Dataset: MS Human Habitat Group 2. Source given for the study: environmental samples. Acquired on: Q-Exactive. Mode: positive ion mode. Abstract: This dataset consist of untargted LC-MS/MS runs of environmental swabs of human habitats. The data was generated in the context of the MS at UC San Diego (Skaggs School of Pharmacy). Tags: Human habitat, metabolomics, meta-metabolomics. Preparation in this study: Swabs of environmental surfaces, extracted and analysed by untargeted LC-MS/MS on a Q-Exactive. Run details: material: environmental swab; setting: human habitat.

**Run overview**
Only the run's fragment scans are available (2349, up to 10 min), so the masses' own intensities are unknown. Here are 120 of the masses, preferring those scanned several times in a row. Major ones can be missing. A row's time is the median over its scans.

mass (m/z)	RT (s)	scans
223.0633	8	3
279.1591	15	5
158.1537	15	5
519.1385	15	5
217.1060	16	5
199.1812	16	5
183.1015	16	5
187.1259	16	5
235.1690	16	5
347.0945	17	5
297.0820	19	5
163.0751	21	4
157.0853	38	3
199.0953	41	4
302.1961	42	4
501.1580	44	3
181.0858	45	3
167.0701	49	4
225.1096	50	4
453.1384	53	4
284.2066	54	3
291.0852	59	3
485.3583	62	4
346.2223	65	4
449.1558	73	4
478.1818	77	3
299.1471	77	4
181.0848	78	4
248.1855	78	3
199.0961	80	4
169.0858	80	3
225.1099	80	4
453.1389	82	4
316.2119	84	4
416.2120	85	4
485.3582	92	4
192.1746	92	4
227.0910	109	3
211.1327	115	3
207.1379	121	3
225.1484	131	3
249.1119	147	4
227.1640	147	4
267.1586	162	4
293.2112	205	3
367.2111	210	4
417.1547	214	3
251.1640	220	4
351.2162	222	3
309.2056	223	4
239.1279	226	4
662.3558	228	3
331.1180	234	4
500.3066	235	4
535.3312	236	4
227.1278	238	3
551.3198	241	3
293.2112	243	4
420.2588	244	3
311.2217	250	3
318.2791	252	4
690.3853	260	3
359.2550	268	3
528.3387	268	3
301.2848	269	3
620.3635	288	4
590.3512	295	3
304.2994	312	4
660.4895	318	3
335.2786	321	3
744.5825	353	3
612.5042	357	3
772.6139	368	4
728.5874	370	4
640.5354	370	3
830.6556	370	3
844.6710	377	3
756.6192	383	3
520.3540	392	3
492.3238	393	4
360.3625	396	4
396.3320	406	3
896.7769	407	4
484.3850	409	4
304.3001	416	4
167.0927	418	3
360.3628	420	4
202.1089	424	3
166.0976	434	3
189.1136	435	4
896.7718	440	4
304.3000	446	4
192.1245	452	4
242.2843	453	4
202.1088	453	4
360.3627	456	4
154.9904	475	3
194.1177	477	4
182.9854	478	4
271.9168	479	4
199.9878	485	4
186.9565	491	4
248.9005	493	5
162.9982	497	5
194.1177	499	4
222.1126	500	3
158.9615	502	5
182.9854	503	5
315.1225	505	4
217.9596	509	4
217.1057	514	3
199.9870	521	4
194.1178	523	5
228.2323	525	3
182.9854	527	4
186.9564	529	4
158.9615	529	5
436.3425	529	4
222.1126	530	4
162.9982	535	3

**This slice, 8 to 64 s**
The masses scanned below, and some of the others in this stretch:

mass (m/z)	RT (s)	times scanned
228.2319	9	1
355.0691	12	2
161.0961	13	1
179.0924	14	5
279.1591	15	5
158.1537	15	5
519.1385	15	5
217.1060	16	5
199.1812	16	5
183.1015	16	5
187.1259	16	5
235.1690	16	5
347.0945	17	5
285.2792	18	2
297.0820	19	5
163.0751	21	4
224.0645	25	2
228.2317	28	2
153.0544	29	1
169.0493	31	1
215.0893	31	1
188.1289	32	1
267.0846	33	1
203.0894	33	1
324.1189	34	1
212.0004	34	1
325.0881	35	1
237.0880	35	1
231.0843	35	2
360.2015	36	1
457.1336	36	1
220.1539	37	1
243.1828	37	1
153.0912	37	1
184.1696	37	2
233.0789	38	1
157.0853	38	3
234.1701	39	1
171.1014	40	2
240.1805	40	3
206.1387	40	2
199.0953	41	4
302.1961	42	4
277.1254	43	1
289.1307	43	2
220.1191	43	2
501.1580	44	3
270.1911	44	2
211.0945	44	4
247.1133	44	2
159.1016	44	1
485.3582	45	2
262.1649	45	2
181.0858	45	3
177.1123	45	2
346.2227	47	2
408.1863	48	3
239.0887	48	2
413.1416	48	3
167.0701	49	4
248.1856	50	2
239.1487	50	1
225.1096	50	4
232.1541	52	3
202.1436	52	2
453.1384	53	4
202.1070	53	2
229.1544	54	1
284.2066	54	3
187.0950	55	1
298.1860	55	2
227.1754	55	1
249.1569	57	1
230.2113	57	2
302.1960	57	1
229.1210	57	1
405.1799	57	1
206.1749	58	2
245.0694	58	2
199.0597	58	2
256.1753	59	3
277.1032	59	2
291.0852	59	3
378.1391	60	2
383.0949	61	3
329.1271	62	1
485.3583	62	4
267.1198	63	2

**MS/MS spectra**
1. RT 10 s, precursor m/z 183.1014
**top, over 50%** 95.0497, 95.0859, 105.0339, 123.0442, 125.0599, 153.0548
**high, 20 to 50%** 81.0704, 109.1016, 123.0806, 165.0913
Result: C10H15O3+; most likely C10H14O3 as [M+H]+. No structure assigned.
Assigned peaks:
m/z 81.0704 C6H9+
m/z 95.0497 C6H7O+ loss of C4H8O2
m/z 95.0859 C7H11+ loss of C3H4O3
m/z 105.0339 C7H5O+
m/z 109.1016 C8H13+ loss of C2H2O3
m/z 123.0442 C7H7O2+ loss of C3H8O
m/z 123.0806 C8H11O+ loss of C2H4O2
m/z 125.0599 C7H9O2+ loss of C3H6O
m/z 153.0548 C8H9O3+ loss of C2H6
m/z 165.0913 C10H13O2+ loss of H2O

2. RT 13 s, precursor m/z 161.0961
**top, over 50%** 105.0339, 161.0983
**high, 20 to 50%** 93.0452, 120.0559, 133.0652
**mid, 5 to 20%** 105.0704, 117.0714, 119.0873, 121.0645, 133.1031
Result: Precursor loses C2H4 to 133.0652, C4H8 to 105.0339. Fragments with one fitting formula: 120.0559 C6H6N3+, 105.0704 C8H9+, 93.0452 C5H5N2+.

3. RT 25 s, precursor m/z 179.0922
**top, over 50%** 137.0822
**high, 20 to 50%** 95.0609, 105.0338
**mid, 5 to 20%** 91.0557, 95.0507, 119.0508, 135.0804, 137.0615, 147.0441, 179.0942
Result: Composition C8H11N4O+; not identified further. This ion alone may not settle the call.
Assigned peaks:
m/z 95.0609 C5H7N2+ loss of C3H4N2O
m/z 137.0822 C6H9N4+ loss of C2H2O
m/z 179.0942 C8H11N4O+ (precursor)

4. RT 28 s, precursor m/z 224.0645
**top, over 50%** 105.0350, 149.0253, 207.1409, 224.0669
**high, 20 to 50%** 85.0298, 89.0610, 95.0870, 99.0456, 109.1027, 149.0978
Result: Unknown.

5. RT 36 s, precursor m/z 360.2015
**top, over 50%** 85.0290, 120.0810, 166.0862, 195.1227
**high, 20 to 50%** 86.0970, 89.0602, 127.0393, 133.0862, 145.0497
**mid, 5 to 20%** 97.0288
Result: Candidate ion formulas, none certain: C17H30NO7+, score 0.77. Under C17H30NO7+: peaks explained: 195.1227 C8H19O5+, 166.0862 C9H12NO2+, 145.0497 C6H9O4+, 127.0393 C6H7O3+, 97.0288 C5H5O2+, 89.0602 C4H9O2+, 85.0290 C4H5O2+.

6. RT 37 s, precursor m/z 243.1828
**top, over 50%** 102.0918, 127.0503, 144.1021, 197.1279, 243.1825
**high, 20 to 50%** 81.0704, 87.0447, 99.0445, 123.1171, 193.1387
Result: Fragments with one fitting formula: 144.1021 C7H14NO2+, 127.0503 C5H7N2O2+, 123.1171 C9H15+, 102.0918 C5H12NO+, 81.0704 C6H9+.

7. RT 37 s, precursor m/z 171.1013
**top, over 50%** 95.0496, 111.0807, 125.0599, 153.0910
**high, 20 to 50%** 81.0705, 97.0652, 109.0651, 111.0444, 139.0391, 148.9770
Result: Composition C9H15O3+; not identified further.
Assigned peaks:
m/z 81.0705 C6H9+ loss of C3H6O3
m/z 95.0496 C6H7O+ loss of C3H8O2
m/z 97.0652 C6H9O+ loss of C3H6O2
m/z 109.0651 C7H9O+ loss of C2H6O2
m/z 111.0444 C6H7O2+ loss of C3H8O
m/z 111.0807 C7H11O+ loss of C2H4O2
m/z 125.0599 C7H9O2+ loss of C2H6O
m/z 153.0910 C9H13O2+ loss of H2O

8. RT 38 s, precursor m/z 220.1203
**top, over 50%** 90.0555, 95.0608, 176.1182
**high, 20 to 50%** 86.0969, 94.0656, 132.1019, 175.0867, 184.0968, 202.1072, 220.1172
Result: Fragments with one fitting formula: 95.0608 C5H7N2+, 90.0555 C3H8NO2+, 86.0969 C5H12N+. Possible markers: 86.0969 (leucine or isoleucine immonium).

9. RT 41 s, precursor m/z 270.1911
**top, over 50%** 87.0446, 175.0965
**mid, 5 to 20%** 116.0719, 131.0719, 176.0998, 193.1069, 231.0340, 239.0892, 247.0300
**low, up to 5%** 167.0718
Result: C11H28NO6+; most likely C11H24O6 as [M+NH4]+. No structure assigned. A better scan would help confirm this.
Assigned peaks:
m/z 87.0446 C4H7O2+
m/z 175.0965 C8H15O4+
m/z 193.1069 C8H17O5+

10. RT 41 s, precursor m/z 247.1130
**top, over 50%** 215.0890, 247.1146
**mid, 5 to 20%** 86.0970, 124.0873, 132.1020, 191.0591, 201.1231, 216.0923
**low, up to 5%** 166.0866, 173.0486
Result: Fragments with one fitting formula: 132.1020 C6H14NO2+, 86.0970 C5H12N+.

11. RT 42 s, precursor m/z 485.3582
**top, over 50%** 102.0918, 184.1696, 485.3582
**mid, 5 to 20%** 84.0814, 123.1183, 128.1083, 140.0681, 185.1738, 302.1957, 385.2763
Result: [M+H]+ of C26H48N2O6; best candidate, uncertain: CC1(C)CC(OC(=O)CCC(=O)OC2CC(C)(C)N(CCO)C(C)(C)C2)CC(C)(C)N1CCO. A better scan would help confirm this.
Assigned peaks:
m/z 84.0814 C5H10N+
m/z 102.0918 C5H12NO+
m/z 184.1696 C11H22NO+
m/z 302.1957 C15H28NO5+
m/z 485.3582 C26H49N2O6+ (precursor)
Structure candidates for C26H48N2O6 [M+H]+, most likely first:
0.61 CC1(C)CC(OC(=O)CCC(=O)OC2CC(C)(C)N(CCO)C(C)(C)C2)CC(C)(C)N1CCO
0.03 CCON1C(C)(C)CC(OC(=O)CCC(=O)OC2CC(C)(C)N(OCC)C(C)(C)C2)CC1(C)C
0.36 something else

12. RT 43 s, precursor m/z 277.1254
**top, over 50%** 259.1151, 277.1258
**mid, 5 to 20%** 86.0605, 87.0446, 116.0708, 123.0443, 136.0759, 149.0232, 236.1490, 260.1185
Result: Precursor loses H2O to 259.1151. Fragments with one fitting formula: 136.0759 C8H10NO+, 123.0443 C7H7O2+, 116.0708 C5H10NO2+, 87.0446 C4H7O2+.

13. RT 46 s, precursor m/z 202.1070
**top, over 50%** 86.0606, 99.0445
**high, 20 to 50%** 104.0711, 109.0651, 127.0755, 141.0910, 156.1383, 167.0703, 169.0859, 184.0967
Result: [M+H]+ of C9H15NO4; best candidate, uncertain: 4-(4-oxopentanoylamino)butanoic acid, CC(=O)CCC(=O)NCCCC(=O)O.
Assigned peaks:
m/z 86.0606 C4H8NO+
m/z 99.0445 C5H7O2+
m/z 104.0711 C4H10NO2+ loss of C5H6O2
m/z 109.0651 C7H9O+ loss of C2H7NO3
m/z 127.0755 C7H11O2+ loss of C2H5NO2
m/z 141.0910 C8H13O2+ loss of CH3NO2
m/z 167.0703 C9H11O3+ loss of H2O + NH3
m/z 184.0967 C9H14NO3+ loss of H2O
Structure candidates for C9H15NO4 [M+H]+, most likely first:
0.61 4-(4-oxopentanoylamino)butanoic acid, CC(=O)CCC(=O)NCCCC(=O)O
0.39 something else

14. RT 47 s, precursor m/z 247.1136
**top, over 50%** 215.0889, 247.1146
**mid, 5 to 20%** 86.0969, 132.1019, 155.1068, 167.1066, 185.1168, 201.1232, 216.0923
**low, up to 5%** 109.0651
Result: Precursor loses CH4O to 215.0889. Fragments with one fitting formula: 86.0969 C5H12N+.

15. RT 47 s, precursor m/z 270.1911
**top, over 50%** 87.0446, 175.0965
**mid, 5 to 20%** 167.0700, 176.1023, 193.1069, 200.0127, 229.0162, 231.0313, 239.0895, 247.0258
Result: C11H28NO6+; most likely C11H24O6 as [M+NH4]+. No structure assigned. A better scan would help confirm this.
Assigned peaks:
m/z 87.0446 C4H7O2+
m/z 175.0965 C8H15O4+
m/z 193.1069 C8H17O5+

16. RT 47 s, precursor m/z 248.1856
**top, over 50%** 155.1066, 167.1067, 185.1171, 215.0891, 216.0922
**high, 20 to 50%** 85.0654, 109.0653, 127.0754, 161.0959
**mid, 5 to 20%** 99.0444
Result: Best ion formula, uncertain: C12H26NO4+.

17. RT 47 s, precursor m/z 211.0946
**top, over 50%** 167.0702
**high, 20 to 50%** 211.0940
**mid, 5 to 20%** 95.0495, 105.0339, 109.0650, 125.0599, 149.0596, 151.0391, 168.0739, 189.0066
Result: Best ion formula, uncertain: C9H16NaO4+. The call may need more than this one scan.

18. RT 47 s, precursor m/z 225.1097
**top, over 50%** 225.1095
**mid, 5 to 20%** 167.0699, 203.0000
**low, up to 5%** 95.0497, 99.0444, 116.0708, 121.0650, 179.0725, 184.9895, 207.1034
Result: C10H18NaO4+; most likely C10H18O4 as [M+Na]+. No structure assigned.

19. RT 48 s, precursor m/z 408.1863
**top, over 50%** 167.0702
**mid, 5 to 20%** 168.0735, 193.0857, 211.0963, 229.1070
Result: [M+NH4]+ of C17H26O10; a weak lead is COc1cc(CC(O)CO)cc(OC)c1OC1OC(CO)C(O)C(O)C1O or something close to it.
Assigned peaks:
m/z 167.0702 C9H11O3+
m/z 193.0857 C11H13O3+
m/z 211.0963 C11H15O4+
m/z 229.1070 C11H17O5+

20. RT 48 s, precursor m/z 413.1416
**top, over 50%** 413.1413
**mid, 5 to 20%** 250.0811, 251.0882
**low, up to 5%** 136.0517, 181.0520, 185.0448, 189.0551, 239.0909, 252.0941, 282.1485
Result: Comes out with scan 19, and the two masses fit one molecule, C17H26O10, as [M+NH4]+ there and [M+Na]+ here. [M+Na]+ of C17H26O10; a weak lead is COc1cc(CC(O)CO)cc(OC)c1OC1OC(CO)C(O)C(O)C1O or something close to it.
Assigned peaks:
m/z 136.0517 C8H8O2+•
m/z 185.0448 C8H9O5+
m/z 189.0551 C11H9O3+
m/z 239.0909 C12H15O5+
m/z 250.0811 C11H15NaO5+•
m/z 251.0882 C11H16NaO5+
m/z 413.1413 C17H26NaO10+ (precursor)

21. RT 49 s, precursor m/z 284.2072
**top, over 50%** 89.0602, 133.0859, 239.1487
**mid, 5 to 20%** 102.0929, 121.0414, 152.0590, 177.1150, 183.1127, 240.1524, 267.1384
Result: C12H30NO6+; most likely C12H26O6 as [M+NH4]+. No structure assigned. Likely class: Organooxygen compounds. A better scan would help confirm this.
Assigned peaks:
m/z 89.0602 C4H9O2+
m/z 239.1487 C10H23O6+ loss of C2H7N
Structure candidates for C12H26O6 [M+NH4]+, most likely first:
0.49 3,6,9,12,15-Pentaoxaheptadecan-1-ol, CCOCCOCCOCCOCCOCCO
0.51 something else

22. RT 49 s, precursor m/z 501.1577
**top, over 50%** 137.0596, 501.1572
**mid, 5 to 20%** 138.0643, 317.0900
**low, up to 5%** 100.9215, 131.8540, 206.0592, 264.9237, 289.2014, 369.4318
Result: C20H30NaO13+; most likely C20H30O13 as [M+Na]+. No structure assigned. A better scan would help confirm this.
Assigned peaks:
m/z 137.0596 C8H9O2+
m/z 501.1572 C20H30NaO13+ (precursor)

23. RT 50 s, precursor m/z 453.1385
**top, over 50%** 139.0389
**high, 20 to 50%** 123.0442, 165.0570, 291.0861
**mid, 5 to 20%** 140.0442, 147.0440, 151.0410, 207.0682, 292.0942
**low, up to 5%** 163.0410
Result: [M+H]+ of C21H24O11; a weak lead is Catechin 7-O-glucopyranoside, OCC1OC(Oc2cc(O)c3c(c2)OC(c2ccc(O)c(O)c2)C(O)C3)C(O)C(O)C1O or something close to it. Likely class: Flavonoids.
Assigned peaks:
m/z 123.0442 C7H7O2+
m/z 139.0389 C7H7O3+
m/z 147.0440 C9H7O2+
m/z 291.0861 C15H15O6+

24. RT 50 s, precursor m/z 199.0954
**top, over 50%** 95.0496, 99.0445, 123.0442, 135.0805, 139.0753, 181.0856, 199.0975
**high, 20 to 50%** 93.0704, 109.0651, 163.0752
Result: C10H15O4+; most likely C10H14O4 as [M+H]+. No structure assigned.
Assigned peaks:
m/z 93.0704 C7H9+
m/z 95.0496 C6H7O+
m/z 99.0445 C5H7O2+
m/z 109.0651 C7H9O+ loss of C3H6O3
m/z 123.0442 C7H7O2+ loss of C3H8O2
m/z 135.0805 C9H11O+ loss of CH2O2 + H2O
m/z 139.0753 C8H11O2+ loss of C2H4O2
m/z 163.0752 C10H11O2+ loss of 2 H2O
m/z 181.0856 C10H13O3+ loss of H2O
m/z 199.0975 C10H15O4+ (precursor)

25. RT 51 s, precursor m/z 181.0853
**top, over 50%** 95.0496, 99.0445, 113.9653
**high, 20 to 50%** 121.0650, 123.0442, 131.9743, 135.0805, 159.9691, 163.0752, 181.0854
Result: Composition C10H13O3+; not identified further. A better scan would help confirm this.
Assigned peaks:
m/z 95.0496 C6H7O+ loss of C4H6O2
m/z 99.0445 C5H7O2+ loss of C5H6O
m/z 121.0650 C8H9O+ loss of C2H4O2
m/z 123.0442 C7H7O2+ loss of C3H6O
m/z 135.0805 C9H11O+ loss of CH2O2
m/z 163.0752 C10H11O2+ loss of H2O
m/z 181.0854 C10H13O3+ (precursor)

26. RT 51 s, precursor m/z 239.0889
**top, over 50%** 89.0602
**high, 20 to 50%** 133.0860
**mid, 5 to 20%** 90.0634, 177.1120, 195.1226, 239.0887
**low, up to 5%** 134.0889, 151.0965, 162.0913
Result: [M+Na]+ of C10H16O5; best candidate, uncertain: Lactone G (AA-DEG), O=C1CCCCC(=O)OCCOCCO1. This ion alone may not settle the call.
Assigned peaks:
m/z 89.0602 C4H9O2+
m/z 239.0887 C10H16NaO5+ (precursor)

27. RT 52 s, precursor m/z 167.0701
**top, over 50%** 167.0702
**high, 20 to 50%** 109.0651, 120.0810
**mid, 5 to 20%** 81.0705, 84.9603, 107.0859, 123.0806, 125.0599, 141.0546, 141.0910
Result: Precursor loses C2H2O to 125.0599, CO2 to 123.0806, C3H2O3 to 81.0705. Fragments with one fitting formula: 125.0599 C7H9O2+, 123.0806 C8H11O+, 109.0651 C7H9O+, 107.0859 C8H11+, 81.0705 C6H9+.

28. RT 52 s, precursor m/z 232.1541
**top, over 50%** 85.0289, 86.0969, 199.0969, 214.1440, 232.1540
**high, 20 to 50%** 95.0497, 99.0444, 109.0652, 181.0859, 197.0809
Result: Composition C11H22NO4+; not identified further.

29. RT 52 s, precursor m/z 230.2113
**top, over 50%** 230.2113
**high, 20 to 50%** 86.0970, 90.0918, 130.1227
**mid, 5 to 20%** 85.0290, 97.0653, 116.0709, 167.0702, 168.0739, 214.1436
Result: C13H28NO2+; most likely C13H27NO2 as [M+H]+. No structure assigned.
Assigned peaks:
m/z 85.0290 C4H5O2+
m/z 86.0970 C5H12N+
m/z 90.0918 C4H12NO+
m/z 97.0653 C6H9O+
m/z 116.0709 C5H10NO2+
m/z 130.1227 C7H16NO+
m/z 230.2113 C13H28NO2+ (precursor)

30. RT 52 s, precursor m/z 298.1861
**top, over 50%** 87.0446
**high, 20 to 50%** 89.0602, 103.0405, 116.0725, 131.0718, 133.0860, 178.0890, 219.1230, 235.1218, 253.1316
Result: Composition C12H28NO7+; not identified further. A better scan would help confirm this.

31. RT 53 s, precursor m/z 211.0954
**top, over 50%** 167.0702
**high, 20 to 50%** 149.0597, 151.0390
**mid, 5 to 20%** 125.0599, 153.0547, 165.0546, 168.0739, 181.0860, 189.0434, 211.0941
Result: Best ion formula, uncertain: C11H15O4+. A better scan would help confirm this.
Assigned peaks:
m/z 125.0599 C7H9O2+ loss of C4H6O2
m/z 149.0597 C9H9O2+ loss of C2H6O2
m/z 151.0390 C8H7O3+ loss of C3H8O
m/z 153.0547 C8H9O3+ loss of C3H6O
m/z 165.0546 C9H9O3+ loss of C2H6O
m/z 167.0702 C9H11O3+ loss of C2H4O
m/z 181.0860 C10H13O3+ loss of CH2O

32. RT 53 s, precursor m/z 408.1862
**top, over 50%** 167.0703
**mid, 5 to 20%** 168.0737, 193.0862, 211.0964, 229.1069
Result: [M+NH4]+ of C17H26O10; a weak lead is COc1cc(CC(O)CO)cc(OC)c1OC1OC(CO)C(O)C(O)C1O or something close to it.
Assigned peaks:
m/z 167.0703 C9H11O3+
m/z 193.0862 C11H13O3+
m/z 211.0964 C11H15O4+
m/z 229.1069 C11H17O5+

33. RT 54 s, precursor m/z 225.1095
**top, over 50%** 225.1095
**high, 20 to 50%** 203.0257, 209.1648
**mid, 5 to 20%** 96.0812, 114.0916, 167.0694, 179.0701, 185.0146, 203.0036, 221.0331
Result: Best ion formula, uncertain: C10H18NaO4+.

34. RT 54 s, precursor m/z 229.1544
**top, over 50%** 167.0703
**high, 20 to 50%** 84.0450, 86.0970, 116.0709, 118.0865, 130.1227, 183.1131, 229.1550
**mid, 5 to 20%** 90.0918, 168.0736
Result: C11H21N2O3+; most likely C11H20N2O3 as [M+H]+. No structure assigned.
Assigned peaks:
m/z 84.0450 C4H6NO+
m/z 86.0970 C5H12N+
m/z 90.0918 C4H12NO+
m/z 116.0709 C5H10NO2+
m/z 118.0865 C5H12NO2+
m/z 130.1227 C7H16NO+ loss of C4H5NO2
m/z 183.1131 C9H15N2O2+ loss of C2H6O
m/z 229.1550 C11H21N2O3+ (precursor)

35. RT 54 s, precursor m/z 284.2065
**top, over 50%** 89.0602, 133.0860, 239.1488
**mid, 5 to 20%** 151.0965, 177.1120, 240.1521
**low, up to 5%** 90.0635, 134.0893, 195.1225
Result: [M+NH4]+ of C12H26O6; best candidate, uncertain: 3,6,9,12,15-Pentaoxaheptadecan-1-ol, CCOCCOCCOCCOCCOCCO. Likely class: Organooxygen compounds.
Assigned peaks:
m/z 89.0602 C4H9O2+
m/z 151.0965 C6H15O4+
m/z 239.1488 C10H23O6+ loss of C2H7N
Structure candidates for C12H26O6 [M+NH4]+, most likely first:
0.55 3,6,9,12,15-Pentaoxaheptadecan-1-ol, CCOCCOCCOCCOCCOCCO
0.45 something else

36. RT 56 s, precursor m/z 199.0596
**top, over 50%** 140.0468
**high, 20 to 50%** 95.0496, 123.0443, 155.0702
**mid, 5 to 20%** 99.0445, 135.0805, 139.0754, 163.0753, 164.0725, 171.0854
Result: Level 3: C9H10O5 | [M+H]+ | Syringic acid or isomer | COc1cc(C(=O)O)cc(OC)c1O.
Assigned peaks:
m/z 95.0496 C6H7O+
m/z 123.0443 C7H7O2+ loss of C2H4O3
m/z 140.0468 C7H8O3+•
m/z 155.0702 C8H11O3+ loss of CO2

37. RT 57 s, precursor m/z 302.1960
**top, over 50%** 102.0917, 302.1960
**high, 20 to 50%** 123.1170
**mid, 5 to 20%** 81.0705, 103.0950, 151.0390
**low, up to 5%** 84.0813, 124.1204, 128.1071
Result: [M+H]+ of C15H27NO5; best candidate, uncertain: CC1(C)CC(OC(=O)CCC(=O)O)CC(C)(C)N1CCO.
Assigned peaks:
m/z 81.0705 C6H9+
m/z 102.0917 C5H12NO+
m/z 123.1170 C9H15+
m/z 151.0390 C8H7O3+
m/z 302.1960 C15H28NO5+ (precursor)
Structure candidates for C15H27NO5 [M+H]+, most likely first:
0.66 CC1(C)CC(OC(=O)CCC(=O)O)CC(C)(C)N1CCO
0.05 CC1(C)CC(O)CC(C)(C)N1CCOC(=O)CCC(=O)O
0.04 CCON1C(C)(C)CC(OC(=O)CCC(=O)O)CC1(C)C
0.03 CC(O)N1C(C)(C)CC(OC(=O)CCC(=O)O)CC1(C)C
0.22 something else

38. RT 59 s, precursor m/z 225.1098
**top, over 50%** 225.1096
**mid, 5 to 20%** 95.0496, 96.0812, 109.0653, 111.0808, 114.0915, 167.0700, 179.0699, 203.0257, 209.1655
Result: C10H18NaO4+; most likely C10H18O4 as [M+Na]+. No structure assigned.

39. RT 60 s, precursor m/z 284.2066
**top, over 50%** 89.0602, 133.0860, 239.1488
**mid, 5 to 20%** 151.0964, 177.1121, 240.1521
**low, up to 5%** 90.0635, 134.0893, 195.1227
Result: [M+NH4]+ of C12H26O6; best candidate, uncertain: 3,6,9,12,15-Pentaoxaheptadecan-1-ol, CCOCCOCCOCCOCCOCCO. Likely class: Organooxygen compounds.
Assigned peaks:
m/z 89.0602 C4H9O2+
m/z 151.0964 C6H15O4+
m/z 239.1488 C10H23O6+ loss of C2H7N
Structure candidates for C12H26O6 [M+NH4]+, most likely first:
0.55 3,6,9,12,15-Pentaoxaheptadecan-1-ol, CCOCCOCCOCCOCCOCCO
0.45 something else

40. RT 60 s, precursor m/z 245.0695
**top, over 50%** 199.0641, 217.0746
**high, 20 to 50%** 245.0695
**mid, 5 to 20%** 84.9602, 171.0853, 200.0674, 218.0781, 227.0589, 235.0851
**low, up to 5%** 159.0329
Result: Likely metal adduct ion.

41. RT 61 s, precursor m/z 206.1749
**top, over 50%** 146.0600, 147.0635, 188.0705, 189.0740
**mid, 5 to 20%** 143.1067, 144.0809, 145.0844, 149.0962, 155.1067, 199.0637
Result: Best ion formula, uncertain: C10H24NO3+. Much of the strong signal is not assigned to this ion.

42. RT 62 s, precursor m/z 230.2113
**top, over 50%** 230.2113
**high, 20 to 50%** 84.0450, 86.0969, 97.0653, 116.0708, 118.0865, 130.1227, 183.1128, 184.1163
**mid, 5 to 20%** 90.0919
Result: C13H28NO2+; most likely C13H27NO2 as [M+H]+. No structure assigned.
Assigned peaks:
m/z 84.0450 C4H6NO+
m/z 86.0969 C5H12N+
m/z 90.0919 C4H12NO+
m/z 97.0653 C6H9O+
m/z 116.0708 C5H10NO2+
m/z 118.0865 C5H12NO2+
m/z 130.1227 C7H16NO+
m/z 230.2113 C13H28NO2+ (precursor)

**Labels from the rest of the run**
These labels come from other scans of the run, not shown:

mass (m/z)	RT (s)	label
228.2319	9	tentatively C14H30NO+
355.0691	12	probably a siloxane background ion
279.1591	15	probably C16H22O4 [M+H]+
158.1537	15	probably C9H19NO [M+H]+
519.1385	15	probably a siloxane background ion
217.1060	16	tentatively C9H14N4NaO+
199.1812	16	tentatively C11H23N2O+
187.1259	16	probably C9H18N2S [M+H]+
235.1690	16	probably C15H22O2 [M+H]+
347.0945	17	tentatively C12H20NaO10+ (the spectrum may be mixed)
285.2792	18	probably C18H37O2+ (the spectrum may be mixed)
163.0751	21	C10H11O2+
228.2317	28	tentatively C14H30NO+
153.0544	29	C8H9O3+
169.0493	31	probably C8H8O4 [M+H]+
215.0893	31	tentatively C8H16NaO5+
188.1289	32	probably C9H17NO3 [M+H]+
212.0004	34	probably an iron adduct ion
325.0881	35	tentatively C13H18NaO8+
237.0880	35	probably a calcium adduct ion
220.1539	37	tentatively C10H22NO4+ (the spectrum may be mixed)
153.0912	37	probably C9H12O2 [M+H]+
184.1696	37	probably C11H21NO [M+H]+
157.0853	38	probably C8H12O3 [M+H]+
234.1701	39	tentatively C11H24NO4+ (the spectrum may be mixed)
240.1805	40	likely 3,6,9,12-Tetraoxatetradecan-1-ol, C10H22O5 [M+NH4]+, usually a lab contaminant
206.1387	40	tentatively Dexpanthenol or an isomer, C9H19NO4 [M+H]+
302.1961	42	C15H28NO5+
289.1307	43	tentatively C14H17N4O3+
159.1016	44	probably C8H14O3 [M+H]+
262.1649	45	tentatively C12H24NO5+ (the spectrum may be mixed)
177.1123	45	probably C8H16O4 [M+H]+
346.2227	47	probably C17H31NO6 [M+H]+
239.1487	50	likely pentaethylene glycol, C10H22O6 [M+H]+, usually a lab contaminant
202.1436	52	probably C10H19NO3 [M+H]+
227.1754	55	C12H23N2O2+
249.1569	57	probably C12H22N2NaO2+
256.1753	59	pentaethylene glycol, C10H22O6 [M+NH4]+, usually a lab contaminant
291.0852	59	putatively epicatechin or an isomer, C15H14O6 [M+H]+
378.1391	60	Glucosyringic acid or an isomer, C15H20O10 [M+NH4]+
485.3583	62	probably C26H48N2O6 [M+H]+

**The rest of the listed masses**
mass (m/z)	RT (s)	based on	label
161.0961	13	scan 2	unknown
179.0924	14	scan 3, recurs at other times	probably C8H11N4O+ (perhaps background, or a peak's tail)
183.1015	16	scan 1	probably C10H14O3 [M+H]+
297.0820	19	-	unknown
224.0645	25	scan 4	unknown
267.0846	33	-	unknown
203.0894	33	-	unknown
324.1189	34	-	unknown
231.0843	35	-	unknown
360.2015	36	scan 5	unknown
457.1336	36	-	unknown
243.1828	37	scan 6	unknown
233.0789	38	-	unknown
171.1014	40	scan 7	C9H15O3+
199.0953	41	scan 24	probably C10H14O4 [M+H]+
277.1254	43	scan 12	unknown
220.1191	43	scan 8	unknown
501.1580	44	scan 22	probably C20H30O13 [M+Na]+
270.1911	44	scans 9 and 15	probably C11H24O6 [M+NH4]+
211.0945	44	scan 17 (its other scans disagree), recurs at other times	tentatively C9H16NaO4+ (perhaps background, or a peak's tail)
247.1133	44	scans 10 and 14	unknown
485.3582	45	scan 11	tentatively CC1(C)CC(OC(=O)CCC(=O)OC2CC(C)(C)N(CCO)C(C)(C)C2)CC(C)(C)N1CCO, C26H48N2O6 [M+H]+, usually a lab contaminant
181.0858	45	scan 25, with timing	probably [M+H-2H2O]+ of the molecule that gives 239.0887 (tentatively Lactone G (AA-DEG)), usually a lab contaminant
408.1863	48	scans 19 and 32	tentatively COc1cc(CC(O)CO)cc(OC)c1OC1OC(CO)C(O)C(O)C1O or an isomer, C17H26O10 [M+NH4]+
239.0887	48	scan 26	tentatively Lactone G (AA-DEG), C10H16O5 [M+Na]+, usually a lab contaminant
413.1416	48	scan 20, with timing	probably [M+Na]+ of the molecule that gives 408.1863 (tentatively COc1cc(CC(O)CO)cc(OC)c1OC1OC(CO)C(O)C(O)C1O or an isomer)
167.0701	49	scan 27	unknown
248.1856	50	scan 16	tentatively C12H26NO4+
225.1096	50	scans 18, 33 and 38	probably C10H18O4 [M+Na]+
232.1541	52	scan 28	probably C11H22NO4+
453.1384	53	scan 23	tentatively Catechin 7-O-glucopyranoside or an isomer, C21H24O11 [M+H]+
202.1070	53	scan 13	tentatively 4-(4-oxopentanoylamino)butanoic acid, C9H15NO4 [M+H]+
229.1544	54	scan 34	probably C11H20N2O3 [M+H]+
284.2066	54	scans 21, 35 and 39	tentatively 3,6,9,12,15-Pentaoxaheptadecan-1-ol, C12H26O6 [M+NH4]+, usually a lab contaminant
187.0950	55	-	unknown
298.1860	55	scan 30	probably C12H28NO7+
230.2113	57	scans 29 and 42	probably C13H27NO2 [M+H]+
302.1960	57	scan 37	tentatively CC1(C)CC(OC(=O)CCC(=O)O)CC(C)(C)N1CCO, C15H27NO5 [M+H]+, usually a lab contaminant
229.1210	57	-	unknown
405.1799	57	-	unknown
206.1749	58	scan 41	tentatively C10H24NO3+ (the spectrum may be mixed)
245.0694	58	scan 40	probably a metal adduct ion
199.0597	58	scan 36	tentatively Syringic acid or an isomer, C9H10O5 [M+H]+
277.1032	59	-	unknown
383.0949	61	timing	probably [M+Na]+ of the molecule that gives 378.1391 (Glucosyringic acid or an isomer)
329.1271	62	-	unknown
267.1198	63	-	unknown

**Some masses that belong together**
- At 48 s, 2 masses probably come from one molecule, tentatively COc1cc(CC(O)CO)cc(OC)c1OC1OC(CO)C(O)C(O)C1O or an isomer (C17H26O10): 408.1863 [M+NH4]+ and 413.1416 [M+Na]+.
- At 48 s, 2 masses probably come from one molecule, tentatively Lactone G (AA-DEG) (C10H16O5), usually a lab contaminant: 239.0887 [M+Na]+ and 181.0858 [M+H-2H2O]+.
- At 60 s, 2 masses probably come from one molecule, Glucosyringic acid or an isomer (C15H20O10): 378.1391 [M+NH4]+ and 383.0949 [M+Na]+.